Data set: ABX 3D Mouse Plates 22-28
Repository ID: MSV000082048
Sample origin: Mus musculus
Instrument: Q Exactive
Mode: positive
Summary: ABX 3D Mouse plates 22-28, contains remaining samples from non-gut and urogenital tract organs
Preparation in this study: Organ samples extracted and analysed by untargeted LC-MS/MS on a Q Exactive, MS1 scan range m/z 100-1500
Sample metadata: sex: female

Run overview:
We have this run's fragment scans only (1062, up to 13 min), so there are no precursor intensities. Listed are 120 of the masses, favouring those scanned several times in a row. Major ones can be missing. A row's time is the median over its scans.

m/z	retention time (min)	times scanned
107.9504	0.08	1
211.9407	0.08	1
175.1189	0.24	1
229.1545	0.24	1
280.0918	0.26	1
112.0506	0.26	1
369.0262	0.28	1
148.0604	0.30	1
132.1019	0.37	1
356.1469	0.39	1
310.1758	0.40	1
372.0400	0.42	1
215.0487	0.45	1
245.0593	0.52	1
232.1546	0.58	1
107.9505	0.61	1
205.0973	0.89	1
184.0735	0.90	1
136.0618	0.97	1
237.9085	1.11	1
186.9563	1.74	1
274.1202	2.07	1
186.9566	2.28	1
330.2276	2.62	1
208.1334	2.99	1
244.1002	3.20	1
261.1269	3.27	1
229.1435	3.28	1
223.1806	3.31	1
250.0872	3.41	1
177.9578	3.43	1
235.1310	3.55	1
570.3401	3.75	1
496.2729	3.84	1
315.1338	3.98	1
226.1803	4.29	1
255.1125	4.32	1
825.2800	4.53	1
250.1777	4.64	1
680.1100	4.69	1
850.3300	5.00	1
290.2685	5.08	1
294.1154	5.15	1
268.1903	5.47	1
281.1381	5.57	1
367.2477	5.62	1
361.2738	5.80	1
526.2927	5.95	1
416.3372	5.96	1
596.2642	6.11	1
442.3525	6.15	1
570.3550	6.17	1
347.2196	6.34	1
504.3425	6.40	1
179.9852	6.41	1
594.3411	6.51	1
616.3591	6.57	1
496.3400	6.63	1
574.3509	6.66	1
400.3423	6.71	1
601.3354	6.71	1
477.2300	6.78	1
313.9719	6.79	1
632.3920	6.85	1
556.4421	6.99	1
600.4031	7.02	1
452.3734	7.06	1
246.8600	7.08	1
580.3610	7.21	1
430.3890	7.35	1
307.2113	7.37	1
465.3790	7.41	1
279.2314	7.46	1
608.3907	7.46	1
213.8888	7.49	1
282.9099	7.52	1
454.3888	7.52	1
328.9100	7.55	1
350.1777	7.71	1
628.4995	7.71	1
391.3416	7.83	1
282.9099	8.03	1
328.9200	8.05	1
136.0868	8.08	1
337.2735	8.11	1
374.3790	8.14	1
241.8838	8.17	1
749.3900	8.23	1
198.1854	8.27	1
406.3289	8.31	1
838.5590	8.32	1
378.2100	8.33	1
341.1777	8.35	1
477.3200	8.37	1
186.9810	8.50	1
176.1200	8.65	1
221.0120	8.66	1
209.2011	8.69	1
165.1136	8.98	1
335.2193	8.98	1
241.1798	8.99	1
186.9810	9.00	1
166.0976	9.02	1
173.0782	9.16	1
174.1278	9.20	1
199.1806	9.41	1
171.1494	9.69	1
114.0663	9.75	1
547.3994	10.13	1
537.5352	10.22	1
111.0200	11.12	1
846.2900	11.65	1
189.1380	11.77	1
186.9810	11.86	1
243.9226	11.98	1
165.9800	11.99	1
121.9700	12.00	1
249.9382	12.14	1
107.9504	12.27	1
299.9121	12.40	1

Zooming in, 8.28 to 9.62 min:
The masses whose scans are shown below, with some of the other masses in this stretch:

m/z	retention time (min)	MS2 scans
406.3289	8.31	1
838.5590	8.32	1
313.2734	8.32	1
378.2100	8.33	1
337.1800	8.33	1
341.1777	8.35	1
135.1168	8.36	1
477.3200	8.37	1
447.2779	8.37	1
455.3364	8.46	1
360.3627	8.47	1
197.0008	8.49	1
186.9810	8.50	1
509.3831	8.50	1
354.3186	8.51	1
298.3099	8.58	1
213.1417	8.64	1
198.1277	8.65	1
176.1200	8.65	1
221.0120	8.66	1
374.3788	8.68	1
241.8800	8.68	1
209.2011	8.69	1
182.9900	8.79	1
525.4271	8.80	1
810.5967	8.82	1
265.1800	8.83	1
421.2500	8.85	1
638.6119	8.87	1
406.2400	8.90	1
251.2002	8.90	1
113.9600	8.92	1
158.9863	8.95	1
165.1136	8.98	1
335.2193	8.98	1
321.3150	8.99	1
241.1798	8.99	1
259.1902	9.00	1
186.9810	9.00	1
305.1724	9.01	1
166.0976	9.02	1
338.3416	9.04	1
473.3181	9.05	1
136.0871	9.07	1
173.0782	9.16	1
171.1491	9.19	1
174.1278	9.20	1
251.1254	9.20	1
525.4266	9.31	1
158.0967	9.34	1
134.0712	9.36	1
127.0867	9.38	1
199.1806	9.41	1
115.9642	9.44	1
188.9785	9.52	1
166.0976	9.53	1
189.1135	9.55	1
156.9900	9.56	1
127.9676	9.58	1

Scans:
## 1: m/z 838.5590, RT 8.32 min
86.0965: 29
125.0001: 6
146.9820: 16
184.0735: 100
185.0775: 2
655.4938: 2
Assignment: Ion formula C46H81NO10P+; adduct and structure open. Estimated probability 0.97. Class: Glycerophospholipids.
Annotated peaks:
  86.0965 C5H12N+
  125.0001 C2H6O4P+
  184.0735 C5H15NO4P+

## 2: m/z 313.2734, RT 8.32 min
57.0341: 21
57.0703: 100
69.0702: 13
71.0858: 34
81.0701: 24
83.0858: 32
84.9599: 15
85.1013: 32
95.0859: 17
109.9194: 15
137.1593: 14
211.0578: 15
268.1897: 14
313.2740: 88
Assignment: Ion formula C19H37O3+; adduct and structure open. Estimated probability 1.00.
Annotated peaks:
  57.0341 C3H5O+
  57.0703 C4H9+
  69.0702 C5H9+
  71.0858 C5H11+
  81.0701 C6H9+
  83.0858 C6H11+
  85.1013 C6H13+
  95.0859 C7H11+
  313.2740 C19H37O3+ (precursor)

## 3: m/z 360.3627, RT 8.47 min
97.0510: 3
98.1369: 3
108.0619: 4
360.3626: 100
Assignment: Tentative composition C25H46N+.

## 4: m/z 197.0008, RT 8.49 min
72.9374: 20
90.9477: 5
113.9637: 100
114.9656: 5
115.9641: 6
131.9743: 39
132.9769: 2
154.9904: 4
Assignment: Reads as inorganic or metal-containing ion. Estimated probability 0.80.

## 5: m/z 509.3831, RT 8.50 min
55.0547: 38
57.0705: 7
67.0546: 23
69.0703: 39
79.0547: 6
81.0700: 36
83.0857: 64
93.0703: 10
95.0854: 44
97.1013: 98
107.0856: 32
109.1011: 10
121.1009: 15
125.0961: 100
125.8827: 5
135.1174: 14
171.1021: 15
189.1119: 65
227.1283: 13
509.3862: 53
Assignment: Tentative composition C30H53O6+. Estimated probability 0.59.
Annotated peaks:
  55.0547 C4H7+
  57.0705 C4H9+
  67.0546 C5H7+
  69.0703 C5H9+
  79.0547 C6H7+
  81.0700 C6H9+
  83.0857 C6H11+
  93.0703 C7H9+
  95.0854 C7H11+
  97.1013 C7H13+
  107.0856 C8H11+
  109.1011 C8H13+
  121.1009 C9H13+
  125.0961 C8H13O+
  135.1174 C10H15+
  171.1021 C9H15O3+
  189.1119 C9H17O4+
  227.1283 C12H19O4+
  509.3862 C30H53O6+ (precursor)

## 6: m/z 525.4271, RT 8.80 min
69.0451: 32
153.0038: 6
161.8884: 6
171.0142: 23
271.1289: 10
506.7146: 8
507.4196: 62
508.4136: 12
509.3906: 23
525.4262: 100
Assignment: Tentative composition C33H58NaO3+. Another ion of the same compound would help confirm this.

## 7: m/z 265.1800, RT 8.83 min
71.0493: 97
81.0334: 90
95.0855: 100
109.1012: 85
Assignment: Ion formula C16H25O3+; adduct and structure open. Estimated probability 0.97.
Possible structures for C16H24O3 [M+H]+ (probability):
  0.11 COC1C=C(CCC2(C)C(C)=CCCC2C)C(=O)O1
  0.04 COC1OC(=O)C=C1CCC1(C)C(C)=CCCC1C
  0.03 COC(=O)C(=CC=O)CCC1=C(C)CCCC1(C)C
  0.82 other
Annotated peaks:
  71.0493 C4H7O+
  81.0334 C5H5O+
  95.0855 C7H11+
  109.1012 C8H13+

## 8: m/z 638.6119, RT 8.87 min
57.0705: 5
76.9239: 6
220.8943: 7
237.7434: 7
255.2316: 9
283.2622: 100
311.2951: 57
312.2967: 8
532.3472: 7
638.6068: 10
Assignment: Ion formula C40H80NO4+; adduct and structure open. Estimated probability 0.95.
Annotated peaks:
  57.0705 C4H9+
  255.2316 C16H31O2+
  283.2622 C18H35O2+
  311.2951 C20H39O2+
  638.6068 C40H80NO4+ (precursor)

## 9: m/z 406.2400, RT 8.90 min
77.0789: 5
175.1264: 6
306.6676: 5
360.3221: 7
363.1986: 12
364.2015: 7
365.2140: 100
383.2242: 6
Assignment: Formula candidates: C23H36NO3S+ 0.09.

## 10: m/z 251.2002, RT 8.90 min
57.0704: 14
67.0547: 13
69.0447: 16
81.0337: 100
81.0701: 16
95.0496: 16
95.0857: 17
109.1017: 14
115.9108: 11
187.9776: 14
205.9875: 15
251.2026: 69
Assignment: Ion C16H27O2+, likely [M+H]+ of C16H26O2; structure open. Estimated probability 0.83.
Annotated peaks:
  57.0704 C4H9+
  67.0547 C5H7+
  81.0337 C5H5O+
  81.0701 C6H9+
  95.0496 C6H7O+
  95.0857 C7H11+
  109.1017 C8H13+
  251.2026 C16H27O2+ (precursor)

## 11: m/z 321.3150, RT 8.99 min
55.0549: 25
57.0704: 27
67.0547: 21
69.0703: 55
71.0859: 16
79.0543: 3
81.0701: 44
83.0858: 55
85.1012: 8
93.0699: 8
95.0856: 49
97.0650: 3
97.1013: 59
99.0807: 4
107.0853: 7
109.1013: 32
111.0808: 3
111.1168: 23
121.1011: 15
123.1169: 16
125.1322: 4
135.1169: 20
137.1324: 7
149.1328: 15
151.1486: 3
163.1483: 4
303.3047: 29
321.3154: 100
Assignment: Ion formula C22H41O+; adduct and structure open. Estimated probability 1.00. Class: Fatty Acyls.
Annotated peaks:
  55.0549 C4H7+
  57.0704 C4H9+
  67.0547 C5H7+
  69.0703 C5H9+
  71.0859 C5H11+
  79.0543 C6H7+
  81.0701 C6H9+
  83.0858 C6H11+
  85.1012 C6H13+
  93.0699 C7H9+
  95.0856 C7H11+
  97.0650 C6H9O+
  97.1013 C7H13+
  99.0807 C6H11O+
  107.0853 C8H11+
  109.1013 C8H13+
  111.0808 C7H11O+
  111.1168 C8H15+
  121.1011 C9H13+
  123.1169 C9H15+
  125.1322 C9H17+
  135.1169 C10H15+
  137.1324 C10H17+
  149.1328 C11H17+
  151.1486 C11H19+
  163.1483 C12H19+
  303.3047 C22H39+
  321.3154 C22H41O+ (precursor)

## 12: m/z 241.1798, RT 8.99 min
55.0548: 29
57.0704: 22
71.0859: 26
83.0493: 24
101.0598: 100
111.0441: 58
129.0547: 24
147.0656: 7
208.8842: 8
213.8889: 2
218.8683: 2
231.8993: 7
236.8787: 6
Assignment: Ion formula C14H25O3+; adduct and structure open. Estimated probability 0.99.
Annotated peaks:
  55.0548 C4H7+
  57.0704 C4H9+
  71.0859 C5H11+
  83.0493 C5H7O+
  101.0598 C5H9O2+
  111.0441 C6H7O2+
  129.0547 C6H9O3+

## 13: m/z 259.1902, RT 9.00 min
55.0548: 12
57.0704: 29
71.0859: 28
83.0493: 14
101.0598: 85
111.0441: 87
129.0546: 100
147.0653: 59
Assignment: [M+H]+ of C14H26O4; probably Mono(2-ethylhexyl) adipate, CCCCC(CC)COC(=O)CCCCC(=O)O or a near isomer. Estimated probability 0.83. Class: Fatty Acyls.
Possible structures for C14H26O4 [M+H]+ (probability):
  0.40 Mono(2-ethylhexyl) adipate, CCCCC(CC)COC(=O)CCCCC(=O)O
  0.04 Diisobutyl adipate, CC(C)COC(=O)CCCCC(=O)OCC(C)C
  0.56 other
Annotated peaks:
  55.0548 C4H7+
  57.0704 C4H9+
  71.0859 C5H11+
  83.0493 C5H7O+
  101.0598 C5H9O2+
  111.0441 C6H7O2+
  129.0546 C6H9O3+
  147.0653 C6H11O4+

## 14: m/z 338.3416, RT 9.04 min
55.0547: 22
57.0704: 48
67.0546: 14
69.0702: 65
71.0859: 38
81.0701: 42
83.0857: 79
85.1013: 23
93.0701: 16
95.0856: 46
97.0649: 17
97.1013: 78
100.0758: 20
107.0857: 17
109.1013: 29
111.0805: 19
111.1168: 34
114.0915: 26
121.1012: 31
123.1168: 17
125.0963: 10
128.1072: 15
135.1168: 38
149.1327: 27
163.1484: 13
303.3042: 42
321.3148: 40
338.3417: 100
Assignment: FA 22:1 amide, C22H43NO, [M+H]+ (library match). Class: fatty acid amide.
Annotated peaks:
  55.0547 C4H7+
  57.0704 C4H9+
  67.0546 C5H7+
  69.0702 C5H9+
  71.0859 C5H11+
  81.0701 C6H9+
  83.0857 C6H11+
  85.1013 C6H13+
  93.0701 C7H9+
  95.0856 C7H11+
  97.0649 C6H9O+
  97.1013 C7H13+
  100.0758 C5H10NO+
  107.0857 C8H11+
  109.1013 C8H13+
  111.0805 C7H11O+
  111.1168 C8H15+
  114.0915 C6H12NO+
  121.1012 C9H13+
  123.1168 C9H15+
  125.0963 C8H13O+
  128.1072 C7H14NO+
  135.1168 C10H15+
  149.1327 C11H17+
  163.1484 C12H19+
  303.3042 C22H39+
  321.3148 C22H41O+
  338.3417 C22H44NO+ (precursor)

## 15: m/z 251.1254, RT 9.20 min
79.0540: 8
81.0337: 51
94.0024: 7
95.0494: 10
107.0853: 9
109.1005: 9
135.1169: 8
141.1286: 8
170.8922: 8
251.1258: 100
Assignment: Fragments with one fitting formula: 135.1169 C10H15+, 107.0853 C8H11+, 95.0494 C6H7O+, 81.0337 C5H5O+, 79.0540 C6H7+. Formula candidates: C12H20NaO4+ 0.09; C12H18F3O2+ 0.08.

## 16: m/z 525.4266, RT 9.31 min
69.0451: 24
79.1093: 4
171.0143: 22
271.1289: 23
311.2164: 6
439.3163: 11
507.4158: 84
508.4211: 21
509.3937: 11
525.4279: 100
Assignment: Ion C30H57N2O5+; neutral C30H56N2O5, RDBE 4; structure open.
Annotated peaks:
  69.0451 C3H5N2+
  271.1289 C12H19N2O5+
  439.3163 C24H43N2O5+
  507.4158 C30H55N2O4+
  509.3937 C29H53N2O5+
  525.4279 C30H57N2O5+ (precursor)

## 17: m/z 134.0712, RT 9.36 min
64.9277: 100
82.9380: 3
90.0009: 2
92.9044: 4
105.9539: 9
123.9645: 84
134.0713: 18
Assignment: Ion formula C7H8N3+; adduct and structure open. Some main peaks are unassigned, so the spectrum may be mixed.

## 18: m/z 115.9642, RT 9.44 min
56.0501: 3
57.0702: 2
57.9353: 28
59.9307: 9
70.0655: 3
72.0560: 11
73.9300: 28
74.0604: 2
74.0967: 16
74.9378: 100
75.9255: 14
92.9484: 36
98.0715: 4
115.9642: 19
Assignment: Reads as inorganic or metal-containing ion. Estimated probability 0.80.

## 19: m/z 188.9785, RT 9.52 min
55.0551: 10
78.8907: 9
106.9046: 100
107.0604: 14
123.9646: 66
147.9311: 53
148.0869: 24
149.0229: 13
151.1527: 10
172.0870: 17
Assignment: Reads as inorganic or metal-containing ion. Estimated probability 0.80.

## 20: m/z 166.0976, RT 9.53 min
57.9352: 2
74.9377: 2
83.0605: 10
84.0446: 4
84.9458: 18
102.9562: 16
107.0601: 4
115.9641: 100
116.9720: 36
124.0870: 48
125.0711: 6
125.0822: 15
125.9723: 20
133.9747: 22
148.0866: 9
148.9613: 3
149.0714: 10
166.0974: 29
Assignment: Ion formula C8H12N3O+; adduct and structure open. This scan alone may not settle the call. Some main peaks are unassigned, so the spectrum may be mixed.

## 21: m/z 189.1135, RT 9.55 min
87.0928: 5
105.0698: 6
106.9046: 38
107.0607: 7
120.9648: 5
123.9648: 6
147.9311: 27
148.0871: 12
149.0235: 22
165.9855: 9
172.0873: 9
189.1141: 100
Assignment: Ion formula C10H13N4+; adduct and structure open. This scan alone may not settle the call.

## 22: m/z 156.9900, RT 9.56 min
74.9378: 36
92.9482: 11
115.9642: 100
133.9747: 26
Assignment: Reads as inorganic or metal-containing ion. Estimated probability 0.80.

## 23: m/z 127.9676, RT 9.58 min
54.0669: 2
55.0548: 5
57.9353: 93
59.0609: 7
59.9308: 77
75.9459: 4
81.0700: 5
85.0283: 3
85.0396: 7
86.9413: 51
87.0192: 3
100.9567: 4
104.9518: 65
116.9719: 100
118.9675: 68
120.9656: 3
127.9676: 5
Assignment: Reads as inorganic or metal-containing ion. Estimated probability 0.80.

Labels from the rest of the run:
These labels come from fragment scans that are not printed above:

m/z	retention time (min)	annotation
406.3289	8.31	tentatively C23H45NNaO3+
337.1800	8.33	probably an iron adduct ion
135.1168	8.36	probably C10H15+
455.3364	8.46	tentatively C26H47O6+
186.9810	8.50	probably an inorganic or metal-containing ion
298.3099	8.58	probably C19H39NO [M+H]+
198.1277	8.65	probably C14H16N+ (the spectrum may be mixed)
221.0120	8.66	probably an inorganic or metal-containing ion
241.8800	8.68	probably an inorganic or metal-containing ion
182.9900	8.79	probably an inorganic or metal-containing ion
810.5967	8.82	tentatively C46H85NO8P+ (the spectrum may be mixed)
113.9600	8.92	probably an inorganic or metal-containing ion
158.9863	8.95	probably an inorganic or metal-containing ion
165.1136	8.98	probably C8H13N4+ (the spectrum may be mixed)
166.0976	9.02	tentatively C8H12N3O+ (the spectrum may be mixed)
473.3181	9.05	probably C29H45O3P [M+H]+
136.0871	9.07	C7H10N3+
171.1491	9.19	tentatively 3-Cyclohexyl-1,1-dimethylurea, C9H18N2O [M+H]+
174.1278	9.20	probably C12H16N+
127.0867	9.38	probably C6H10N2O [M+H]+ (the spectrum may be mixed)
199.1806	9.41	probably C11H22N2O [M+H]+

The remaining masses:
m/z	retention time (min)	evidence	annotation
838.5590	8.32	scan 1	C46H81NO10P+
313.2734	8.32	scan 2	C19H37O3+
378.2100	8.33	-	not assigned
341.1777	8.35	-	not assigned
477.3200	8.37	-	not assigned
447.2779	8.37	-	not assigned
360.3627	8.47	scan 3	tentatively C25H46N+
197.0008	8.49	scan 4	probably an inorganic or metal-containing ion
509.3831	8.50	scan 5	tentatively C30H53O6+
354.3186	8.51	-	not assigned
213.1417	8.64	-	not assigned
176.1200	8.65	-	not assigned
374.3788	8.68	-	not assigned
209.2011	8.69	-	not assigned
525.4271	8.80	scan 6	tentatively C33H58NaO3+
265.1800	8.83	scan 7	C16H25O3+
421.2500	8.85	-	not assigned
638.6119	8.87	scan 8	C40H80NO4+
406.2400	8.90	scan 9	not assigned
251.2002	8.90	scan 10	probably C16H26O2 [M+H]+
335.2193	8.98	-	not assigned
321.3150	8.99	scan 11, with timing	probably [M+H-NH3]+ of the molecule that gives 338.3416 (putatively FA 22:1 amide), usually a lab contaminant
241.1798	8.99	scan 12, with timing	probably [M+H-H2O]+ of the molecule that gives 259.1902 (likely Mono(2-ethylhexyl) adipate or an isomer), usually a lab contaminant
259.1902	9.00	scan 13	likely Mono(2-ethylhexyl) adipate or an isomer, C14H26O4 [M+H]+, usually a lab contaminant
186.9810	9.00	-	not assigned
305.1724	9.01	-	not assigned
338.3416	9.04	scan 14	putatively FA 22:1 amide, C22H43NO [M+H]+, usually a lab contaminant
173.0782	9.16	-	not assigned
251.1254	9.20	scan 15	not assigned
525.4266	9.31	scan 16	C30H57N2O5+
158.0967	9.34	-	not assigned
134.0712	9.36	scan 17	probably C7H8N3+ (the spectrum may be mixed)
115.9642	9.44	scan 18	probably an inorganic or metal-containing ion
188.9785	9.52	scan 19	probably an inorganic or metal-containing ion
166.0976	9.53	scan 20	probably C8H12N3O+ (the spectrum may be mixed)
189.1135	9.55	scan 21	probably C10H13N4+
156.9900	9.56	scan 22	probably an inorganic or metal-containing ion
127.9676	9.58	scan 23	probably an inorganic or metal-containing ion

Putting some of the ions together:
- At 9.00 min, 2 masses probably come from one molecule, likely Mono(2-ethylhexyl) adipate or an isomer (C14H26O4), usually a lab contaminant: 259.1902 [M+H]+ and 241.1798 [M+H-H2O]+.
- At 9.04 min, 2 masses probably come from one molecule, putatively FA 22:1 amide (C22H43NO), usually a lab contaminant: 338.3416 [M+H]+ and 321.3150 [M+H-NH3]+.